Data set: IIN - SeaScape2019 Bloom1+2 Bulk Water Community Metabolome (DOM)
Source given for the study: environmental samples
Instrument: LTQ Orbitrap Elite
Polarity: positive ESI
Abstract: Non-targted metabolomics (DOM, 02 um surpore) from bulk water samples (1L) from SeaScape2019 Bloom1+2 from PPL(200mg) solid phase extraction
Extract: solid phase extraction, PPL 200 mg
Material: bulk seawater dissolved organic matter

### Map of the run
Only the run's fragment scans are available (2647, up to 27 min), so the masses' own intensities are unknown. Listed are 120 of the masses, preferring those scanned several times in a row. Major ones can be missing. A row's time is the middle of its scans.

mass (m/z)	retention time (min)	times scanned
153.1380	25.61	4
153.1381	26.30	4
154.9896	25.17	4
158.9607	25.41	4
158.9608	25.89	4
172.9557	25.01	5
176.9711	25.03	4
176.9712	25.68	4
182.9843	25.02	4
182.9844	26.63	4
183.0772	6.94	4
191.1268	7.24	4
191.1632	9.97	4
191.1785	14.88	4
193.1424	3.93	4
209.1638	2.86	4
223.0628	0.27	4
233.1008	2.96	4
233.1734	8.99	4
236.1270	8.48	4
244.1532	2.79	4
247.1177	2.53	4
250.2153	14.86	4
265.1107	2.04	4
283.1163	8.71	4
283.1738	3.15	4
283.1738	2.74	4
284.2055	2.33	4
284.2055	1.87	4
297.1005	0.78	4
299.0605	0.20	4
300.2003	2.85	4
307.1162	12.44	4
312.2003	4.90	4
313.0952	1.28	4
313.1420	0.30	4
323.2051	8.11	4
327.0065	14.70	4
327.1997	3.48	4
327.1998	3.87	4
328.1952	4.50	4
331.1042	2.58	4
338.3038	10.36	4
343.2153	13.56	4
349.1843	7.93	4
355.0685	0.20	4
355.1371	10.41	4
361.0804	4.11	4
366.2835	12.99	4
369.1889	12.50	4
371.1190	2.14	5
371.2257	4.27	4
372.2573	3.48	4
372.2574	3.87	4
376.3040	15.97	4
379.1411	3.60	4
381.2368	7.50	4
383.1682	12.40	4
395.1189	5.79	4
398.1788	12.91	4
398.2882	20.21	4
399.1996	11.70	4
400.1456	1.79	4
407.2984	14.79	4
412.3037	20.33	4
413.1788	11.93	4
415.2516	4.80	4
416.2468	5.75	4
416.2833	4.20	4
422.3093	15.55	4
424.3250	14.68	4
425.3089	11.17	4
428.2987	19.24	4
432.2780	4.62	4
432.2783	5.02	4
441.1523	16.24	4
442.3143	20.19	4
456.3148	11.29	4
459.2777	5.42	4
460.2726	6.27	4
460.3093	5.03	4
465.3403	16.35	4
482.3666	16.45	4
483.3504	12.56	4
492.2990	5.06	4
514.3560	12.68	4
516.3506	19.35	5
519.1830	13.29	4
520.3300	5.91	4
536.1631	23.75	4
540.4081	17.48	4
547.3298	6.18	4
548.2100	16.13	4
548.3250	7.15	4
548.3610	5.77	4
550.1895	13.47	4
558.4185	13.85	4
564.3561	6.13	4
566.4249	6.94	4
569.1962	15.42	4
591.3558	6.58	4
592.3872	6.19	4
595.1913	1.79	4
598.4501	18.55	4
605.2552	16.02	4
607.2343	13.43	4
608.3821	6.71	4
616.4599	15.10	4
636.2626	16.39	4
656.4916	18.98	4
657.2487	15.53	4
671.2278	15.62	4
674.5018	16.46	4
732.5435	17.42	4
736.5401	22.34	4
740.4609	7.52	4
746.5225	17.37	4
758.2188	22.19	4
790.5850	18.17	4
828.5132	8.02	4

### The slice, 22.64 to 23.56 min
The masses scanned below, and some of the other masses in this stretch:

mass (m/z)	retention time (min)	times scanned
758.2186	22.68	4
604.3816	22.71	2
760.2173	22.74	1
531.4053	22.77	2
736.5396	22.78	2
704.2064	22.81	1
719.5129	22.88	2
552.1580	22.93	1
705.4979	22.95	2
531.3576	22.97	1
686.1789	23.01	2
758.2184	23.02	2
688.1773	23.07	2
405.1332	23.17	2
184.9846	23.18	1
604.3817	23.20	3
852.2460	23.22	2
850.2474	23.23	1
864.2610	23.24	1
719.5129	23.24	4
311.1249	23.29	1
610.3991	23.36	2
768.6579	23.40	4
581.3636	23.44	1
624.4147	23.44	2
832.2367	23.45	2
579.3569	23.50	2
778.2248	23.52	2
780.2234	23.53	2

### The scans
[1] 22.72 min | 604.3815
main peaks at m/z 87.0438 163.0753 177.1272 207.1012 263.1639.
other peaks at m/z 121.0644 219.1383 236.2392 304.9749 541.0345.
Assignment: [M+NH4]+ of C34H50O8, probably Cc1cc(CCC(=O)OCCOCCOCCOC(=O)CCc2cc(C)c(O)c(C(C)(C)C)c2)cc(C(C)(C)C)c1O. Class: Benzene and substituted derivatives.
Peaks: 263.1639 C16H23O3+ (*CCOC(=O)CCc1cc(C)c(O)c(C(C)(C)C)c1) | 219.1383 C14H19O2+ (*C(=O)CCc1cc(C)c(O)c(C(C)(C)C)c1) | 207.1012 C12H15O3+ | 177.1272 C12H17O+ (*Cc1cc(C)c(O)c(C(C)(C)C)c1) | 163.0753 C10H11O2+ | 121.0644 C8H9O+ | 87.0438 C4H7O2+
Structure candidates for C34H50O8 [M+NH4]+, most likely first: Cc1cc(CCC(=O)OCCOCCOCCOC(=O)CCc2cc(C)c(O)c(C(C)(C)C)c2)cc(C(C)(C)C)c1O 0.83 | not listed 0.17

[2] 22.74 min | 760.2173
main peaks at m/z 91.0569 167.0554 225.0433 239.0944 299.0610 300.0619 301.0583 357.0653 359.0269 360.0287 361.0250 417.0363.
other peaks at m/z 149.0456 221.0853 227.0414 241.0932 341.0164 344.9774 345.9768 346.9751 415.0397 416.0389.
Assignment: Reads as siloxane background ion.

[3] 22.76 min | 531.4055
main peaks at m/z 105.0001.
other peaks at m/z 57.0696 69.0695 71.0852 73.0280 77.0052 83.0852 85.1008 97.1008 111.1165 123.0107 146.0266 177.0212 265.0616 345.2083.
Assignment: [M+H]+ of C30H58O5S; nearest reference CCCCCCCCCCCCOC(=O)CCSCCC(=O)OCCCCCCC(O)CCCCC, or a close isomer. Chain, branch and double-bond positions are not determined.
Peaks: 345.2083 C18H33O4S+ | 177.0212 C6H9O4S+ | 123.0107 C3H7O3S+ | 111.1165 C8H15+ | 105.0001 C3H5O2S+ | 97.1008 C7H13+ | 85.1008 C6H13+ | 83.0852 C6H11+ | 77.0052 C2H5OS+ | 73.0280 C3H5O2+ | 71.0852 C5H11+

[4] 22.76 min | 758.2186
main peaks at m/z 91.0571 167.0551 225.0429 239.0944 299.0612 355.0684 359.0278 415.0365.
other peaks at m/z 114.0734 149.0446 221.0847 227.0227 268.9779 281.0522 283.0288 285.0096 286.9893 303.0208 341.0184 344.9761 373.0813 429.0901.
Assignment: Reads as siloxane background ion.

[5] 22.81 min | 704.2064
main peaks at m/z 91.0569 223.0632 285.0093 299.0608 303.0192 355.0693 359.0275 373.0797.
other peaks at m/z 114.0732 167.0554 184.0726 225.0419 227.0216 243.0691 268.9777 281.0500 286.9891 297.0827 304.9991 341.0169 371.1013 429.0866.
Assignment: Reads as siloxane background ion.

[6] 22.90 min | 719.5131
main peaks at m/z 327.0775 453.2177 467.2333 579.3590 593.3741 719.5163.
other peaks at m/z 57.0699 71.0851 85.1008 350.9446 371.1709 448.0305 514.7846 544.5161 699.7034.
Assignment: C46H72O4P+; most likely C46H71O4P as [M+H]+. No structure assigned.
Peaks: 719.5163 C46H72O4P+ (precursor) | 593.3741 C37H54O4P+ | 579.3590 C36H52O4P+ | 467.2333 C28H36O4P+ | 453.2177 C27H34O4P+ | 327.0775 C18H16O4P+ | 85.1008 C6H13+ | 71.0851 C5H11+

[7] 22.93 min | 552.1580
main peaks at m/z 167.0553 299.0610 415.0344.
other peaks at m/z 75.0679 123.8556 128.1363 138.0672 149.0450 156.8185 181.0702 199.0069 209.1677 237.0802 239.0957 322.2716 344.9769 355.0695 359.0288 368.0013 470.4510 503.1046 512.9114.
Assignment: Reads as siloxane background ion.

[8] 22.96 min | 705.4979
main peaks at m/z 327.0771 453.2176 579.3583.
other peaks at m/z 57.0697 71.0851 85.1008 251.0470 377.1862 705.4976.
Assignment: Ion formula probably C45H70O4P+. Class: Organic phosphoric acids and derivatives.
Peaks: 705.4976 C45H70O4P+ (precursor) | 579.3583 C36H52O4P+ | 453.2176 C27H34O4P+ | 327.0771 C18H16O4P+ | 251.0470 C12H12O4P+ | 85.1008 C6H13+ | 71.0851 C5H11+
Structure candidates for C45H69O4P [M+H]+, most likely first: tris(2-nonylphenyl) phosphate, CCCCCCCCCc1ccccc1OP(=O)(Oc1ccccc1CCCCCCCCC)Oc1ccccc1CCCCCCCCC 0.09 | tris[2-(7-methyloctyl)phenyl] phosphate, CC(C)CCCCCCc1ccccc1OP(=O)(Oc1ccccc1CCCCCCC(C)C)Oc1ccccc1CCCCCCC(C)C 0.07 | tris(4-nonylphenyl) phosphate, CCCCCCCCCc1ccc(OP(=O)(Oc2ccc(CCCCCCCCC)cc2)Oc2ccc(CCCCCCCCC)cc2)cc1 0.07 | CCCCCCC(C)(C)c1ccc(OP(=O)(Oc2ccc(C(C)(C)CCCCCC)cc2)Oc2ccc(C(C)(C)CCCCCC)cc2)cc1 (in silico) 0.04 | not listed 0.73

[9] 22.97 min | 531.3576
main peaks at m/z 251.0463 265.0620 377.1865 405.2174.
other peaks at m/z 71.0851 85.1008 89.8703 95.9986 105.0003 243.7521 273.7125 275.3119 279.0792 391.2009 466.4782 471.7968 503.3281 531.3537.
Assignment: Ion formula probably C32H52O4P+.
Peaks: 531.3537 C32H52O4P+ (precursor) | 503.3281 C30H48O4P+ (C2H4 lost) | 405.2174 C23H34O4P+ | 391.2009 C22H32O4P+ | 377.1865 C21H30O4P+ | 265.0620 C13H14O4P+ | 251.0463 C12H12O4P+ | 85.1008 C6H13+ | 71.0851 C5H11+
Structure candidates for C32H51O4P [M+H]+, most likely first: bis(8-methylnonyl) (4-phenylphenyl) phosphate, CC(C)CCCCCCCOP(=O)(OCCCCCCCC(C)C)Oc1ccc(-c2ccccc2)cc1 0.35 | bis(8-methylnonyl) (2-phenylphenyl) phosphate, CC(C)CCCCCCCOP(=O)(OCCCCCCCC(C)C)Oc1ccccc1-c1ccccc1 0.12 | 2-octyldodecyl diphenyl phosphate, CCCCCCCCCCC(CCCCCCCC)COP(=O)(Oc1ccccc1)Oc1ccccc1 0.06 | bis(2-decylphenyl) hydrogen phosphate, CCCCCCCCCCc1ccccc1OP(=O)(O)Oc1ccccc1CCCCCCCCCC 0.04 | not listed 0.43

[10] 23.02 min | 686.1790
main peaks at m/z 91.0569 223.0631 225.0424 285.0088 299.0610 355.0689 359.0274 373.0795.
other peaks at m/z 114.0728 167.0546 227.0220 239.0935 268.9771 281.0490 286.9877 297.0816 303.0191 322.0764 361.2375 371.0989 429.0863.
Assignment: Reads as siloxane background ion.

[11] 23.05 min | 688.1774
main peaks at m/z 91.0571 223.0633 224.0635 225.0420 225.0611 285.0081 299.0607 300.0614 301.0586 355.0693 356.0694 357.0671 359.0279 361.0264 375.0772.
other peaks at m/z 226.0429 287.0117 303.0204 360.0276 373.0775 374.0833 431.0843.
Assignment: Reads as siloxane background ion.

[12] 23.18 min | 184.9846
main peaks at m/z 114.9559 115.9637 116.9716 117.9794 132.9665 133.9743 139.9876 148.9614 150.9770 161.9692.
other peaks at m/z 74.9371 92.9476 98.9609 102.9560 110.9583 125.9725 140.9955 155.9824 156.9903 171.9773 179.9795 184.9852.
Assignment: Reads as inorganic or metal-containing ion.

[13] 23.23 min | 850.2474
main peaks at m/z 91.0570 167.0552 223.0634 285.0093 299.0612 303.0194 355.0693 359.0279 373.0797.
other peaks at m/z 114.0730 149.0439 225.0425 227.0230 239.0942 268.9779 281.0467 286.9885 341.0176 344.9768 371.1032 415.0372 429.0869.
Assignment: Reads as siloxane background ion.

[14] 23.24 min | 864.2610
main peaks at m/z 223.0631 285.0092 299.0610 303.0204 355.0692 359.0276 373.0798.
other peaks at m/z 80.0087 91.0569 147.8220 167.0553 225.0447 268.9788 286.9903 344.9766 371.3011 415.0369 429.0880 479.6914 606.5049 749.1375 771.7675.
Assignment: Reads as siloxane background ion.

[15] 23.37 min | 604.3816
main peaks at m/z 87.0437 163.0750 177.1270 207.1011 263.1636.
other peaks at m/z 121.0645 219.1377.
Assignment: [M+NH4]+ of C34H50O8, probably Cc1cc(CCC(=O)OCCOCCOCCOC(=O)CCc2cc(C)c(O)c(C(C)(C)C)c2)cc(C(C)(C)C)c1O. Class: Benzene and substituted derivatives.
Peaks: 263.1636 C16H23O3+ (*CCOC(=O)CCc1cc(C)c(O)c(C(C)(C)C)c1) | 219.1377 C14H19O2+ (*C(=O)CCc1cc(C)c(O)c(C(C)(C)C)c1) | 207.1011 C12H15O3+ | 177.1270 C12H17O+ (*Cc1cc(C)c(O)c(C(C)(C)C)c1) | 163.0750 C10H11O2+ | 121.0645 C8H9O+ | 87.0437 C4H7O2+
Structure candidates for C34H50O8 [M+NH4]+, most likely first: Cc1cc(CCC(=O)OCCOCCOCCOC(=O)CCc2cc(C)c(O)c(C(C)(C)C)c2)cc(C(C)(C)C)c1O 0.85 | not listed 0.15

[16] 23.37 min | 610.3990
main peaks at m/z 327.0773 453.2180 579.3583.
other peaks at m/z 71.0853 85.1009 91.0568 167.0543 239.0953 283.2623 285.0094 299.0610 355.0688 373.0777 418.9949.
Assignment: Neutral losses: CH5N to 579.3583. Fragments with one fitting formula: 71.0853 C5H11+.

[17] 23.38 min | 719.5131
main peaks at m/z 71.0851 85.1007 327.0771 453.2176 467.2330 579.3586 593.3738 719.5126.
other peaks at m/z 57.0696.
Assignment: C46H72O4P+; most likely C46H71O4P as [M+H]+. No structure assigned.
Peaks: 719.5126 C46H72O4P+ (precursor) | 593.3738 C37H54O4P+ | 579.3586 C36H52O4P+ | 467.2330 C28H36O4P+ | 453.2176 C27H34O4P+ | 327.0771 C18H16O4P+ | 85.1007 C6H13+ | 71.0851 C5H11+ | 57.0696 C4H9+

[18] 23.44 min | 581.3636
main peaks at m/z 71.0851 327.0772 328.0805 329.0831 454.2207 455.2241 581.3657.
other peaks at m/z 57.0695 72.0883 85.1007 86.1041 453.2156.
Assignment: Ion formula probably C36H52O4P+. The selected precursor is its M+2 isotope peak.

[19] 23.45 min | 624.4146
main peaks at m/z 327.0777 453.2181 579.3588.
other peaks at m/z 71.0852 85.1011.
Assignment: Candidate ion formulas, none certain: C38H59NO4P+ 0.24. Neutral losses: C2H7N to 579.3588. Fragments with one fitting formula: 85.1011 C6H13+, 71.0852 C5H11+.

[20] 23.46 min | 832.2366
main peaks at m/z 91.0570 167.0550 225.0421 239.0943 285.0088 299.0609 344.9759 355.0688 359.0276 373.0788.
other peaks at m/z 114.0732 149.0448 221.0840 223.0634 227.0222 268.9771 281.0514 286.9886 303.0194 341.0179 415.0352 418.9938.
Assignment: Reads as siloxane background ion.

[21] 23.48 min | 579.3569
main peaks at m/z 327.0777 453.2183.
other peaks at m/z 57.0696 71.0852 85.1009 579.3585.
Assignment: C36H52O4P+; most likely C36H51O4P as [M+H]+. No structure assigned.
Peaks: 579.3585 C36H52O4P+ (precursor) | 453.2183 C27H34O4P+ | 327.0777 C18H16O4P+ | 85.1009 C6H13+ | 71.0852 C5H11+
Structure candidates for C36H51O4P [M+H]+, most likely first: bis(4-nonylphenyl) phenyl phosphate, CCCCCCCCCc1ccc(OP(=O)(Oc2ccccc2)Oc2ccc(CCCCCCCCC)cc2)cc1 0.05 | bis(2-nonylphenyl) phenyl phosphate, CCCCCCCCCc1ccccc1OP(=O)(Oc1ccccc1)Oc1ccccc1CCCCCCCCC 0.05 | not listed 0.90

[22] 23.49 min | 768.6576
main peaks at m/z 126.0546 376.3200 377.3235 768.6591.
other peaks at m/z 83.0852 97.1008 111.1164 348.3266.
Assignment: Ion formula probably C48H86N3O4+.
Peaks: 768.6591 C48H86N3O4+ (precursor) | 376.3200 C24H42NO2+ | 126.0546 C6H8NO2+ | 97.1008 C7H13+

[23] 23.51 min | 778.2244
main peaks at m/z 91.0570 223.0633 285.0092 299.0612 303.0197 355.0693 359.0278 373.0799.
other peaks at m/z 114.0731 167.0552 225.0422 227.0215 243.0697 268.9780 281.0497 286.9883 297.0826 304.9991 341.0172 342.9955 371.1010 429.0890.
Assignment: Reads as siloxane background ion.

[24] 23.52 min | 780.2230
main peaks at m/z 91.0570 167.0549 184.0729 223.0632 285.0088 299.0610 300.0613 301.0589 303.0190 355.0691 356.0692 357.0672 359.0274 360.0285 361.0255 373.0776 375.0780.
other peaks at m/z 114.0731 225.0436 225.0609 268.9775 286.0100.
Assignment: Reads as siloxane background ion.

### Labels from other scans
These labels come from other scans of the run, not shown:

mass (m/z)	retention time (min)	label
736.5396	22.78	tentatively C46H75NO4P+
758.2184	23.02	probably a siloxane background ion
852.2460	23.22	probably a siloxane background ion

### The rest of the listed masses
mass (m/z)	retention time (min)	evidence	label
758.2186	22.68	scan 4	probably a siloxane background ion
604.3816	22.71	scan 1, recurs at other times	likely Cc1cc(CCC(=O)OCCOCCOCCOC(=O)CCc2cc(C)c(O)c(C(C)(C)C)c2)cc(C(C)(C)C)c1O, C34H50O8 [M+NH4]+, usually a lab contaminant (perhaps background, or a peak's tail)
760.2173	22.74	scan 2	probably a siloxane background ion
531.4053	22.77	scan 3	tentatively CCCCCCCCCCCCOC(=O)CCSCCC(=O)OCCCCCCC(O)CCCCC or an isomer, C30H58O5S [M+H]+, usually a lab contaminant
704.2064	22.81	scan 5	probably a siloxane background ion
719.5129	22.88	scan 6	probably C46H71O4P [M+H]+
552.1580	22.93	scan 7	probably a siloxane background ion
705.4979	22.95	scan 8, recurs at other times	tentatively C45H70O4P+ (perhaps background, or a peak's tail)
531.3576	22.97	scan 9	tentatively C32H52O4P+
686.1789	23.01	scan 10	probably a siloxane background ion
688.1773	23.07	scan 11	probably a siloxane background ion
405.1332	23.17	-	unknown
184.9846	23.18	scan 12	probably an inorganic or metal-containing ion
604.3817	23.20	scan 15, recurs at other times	likely Cc1cc(CCC(=O)OCCOCCOCCOC(=O)CCc2cc(C)c(O)c(C(C)(C)C)c2)cc(C(C)(C)C)c1O, C34H50O8 [M+NH4]+, usually a lab contaminant (perhaps background, or a peak's tail)
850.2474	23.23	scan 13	probably a siloxane background ion
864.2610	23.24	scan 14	probably a siloxane background ion
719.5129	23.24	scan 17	probably C46H71O4P [M+H]+
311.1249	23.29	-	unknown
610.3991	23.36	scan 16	unknown
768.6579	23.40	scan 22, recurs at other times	tentatively C48H86N3O4+ (perhaps background, or a peak's tail)
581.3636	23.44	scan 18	perhaps an isotope peak of C36H52O4P+
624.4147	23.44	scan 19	unknown
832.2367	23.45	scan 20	probably a siloxane background ion
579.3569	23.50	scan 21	probably C36H51O4P [M+H]+
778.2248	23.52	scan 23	probably a siloxane background ion
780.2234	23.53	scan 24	probably a siloxane background ion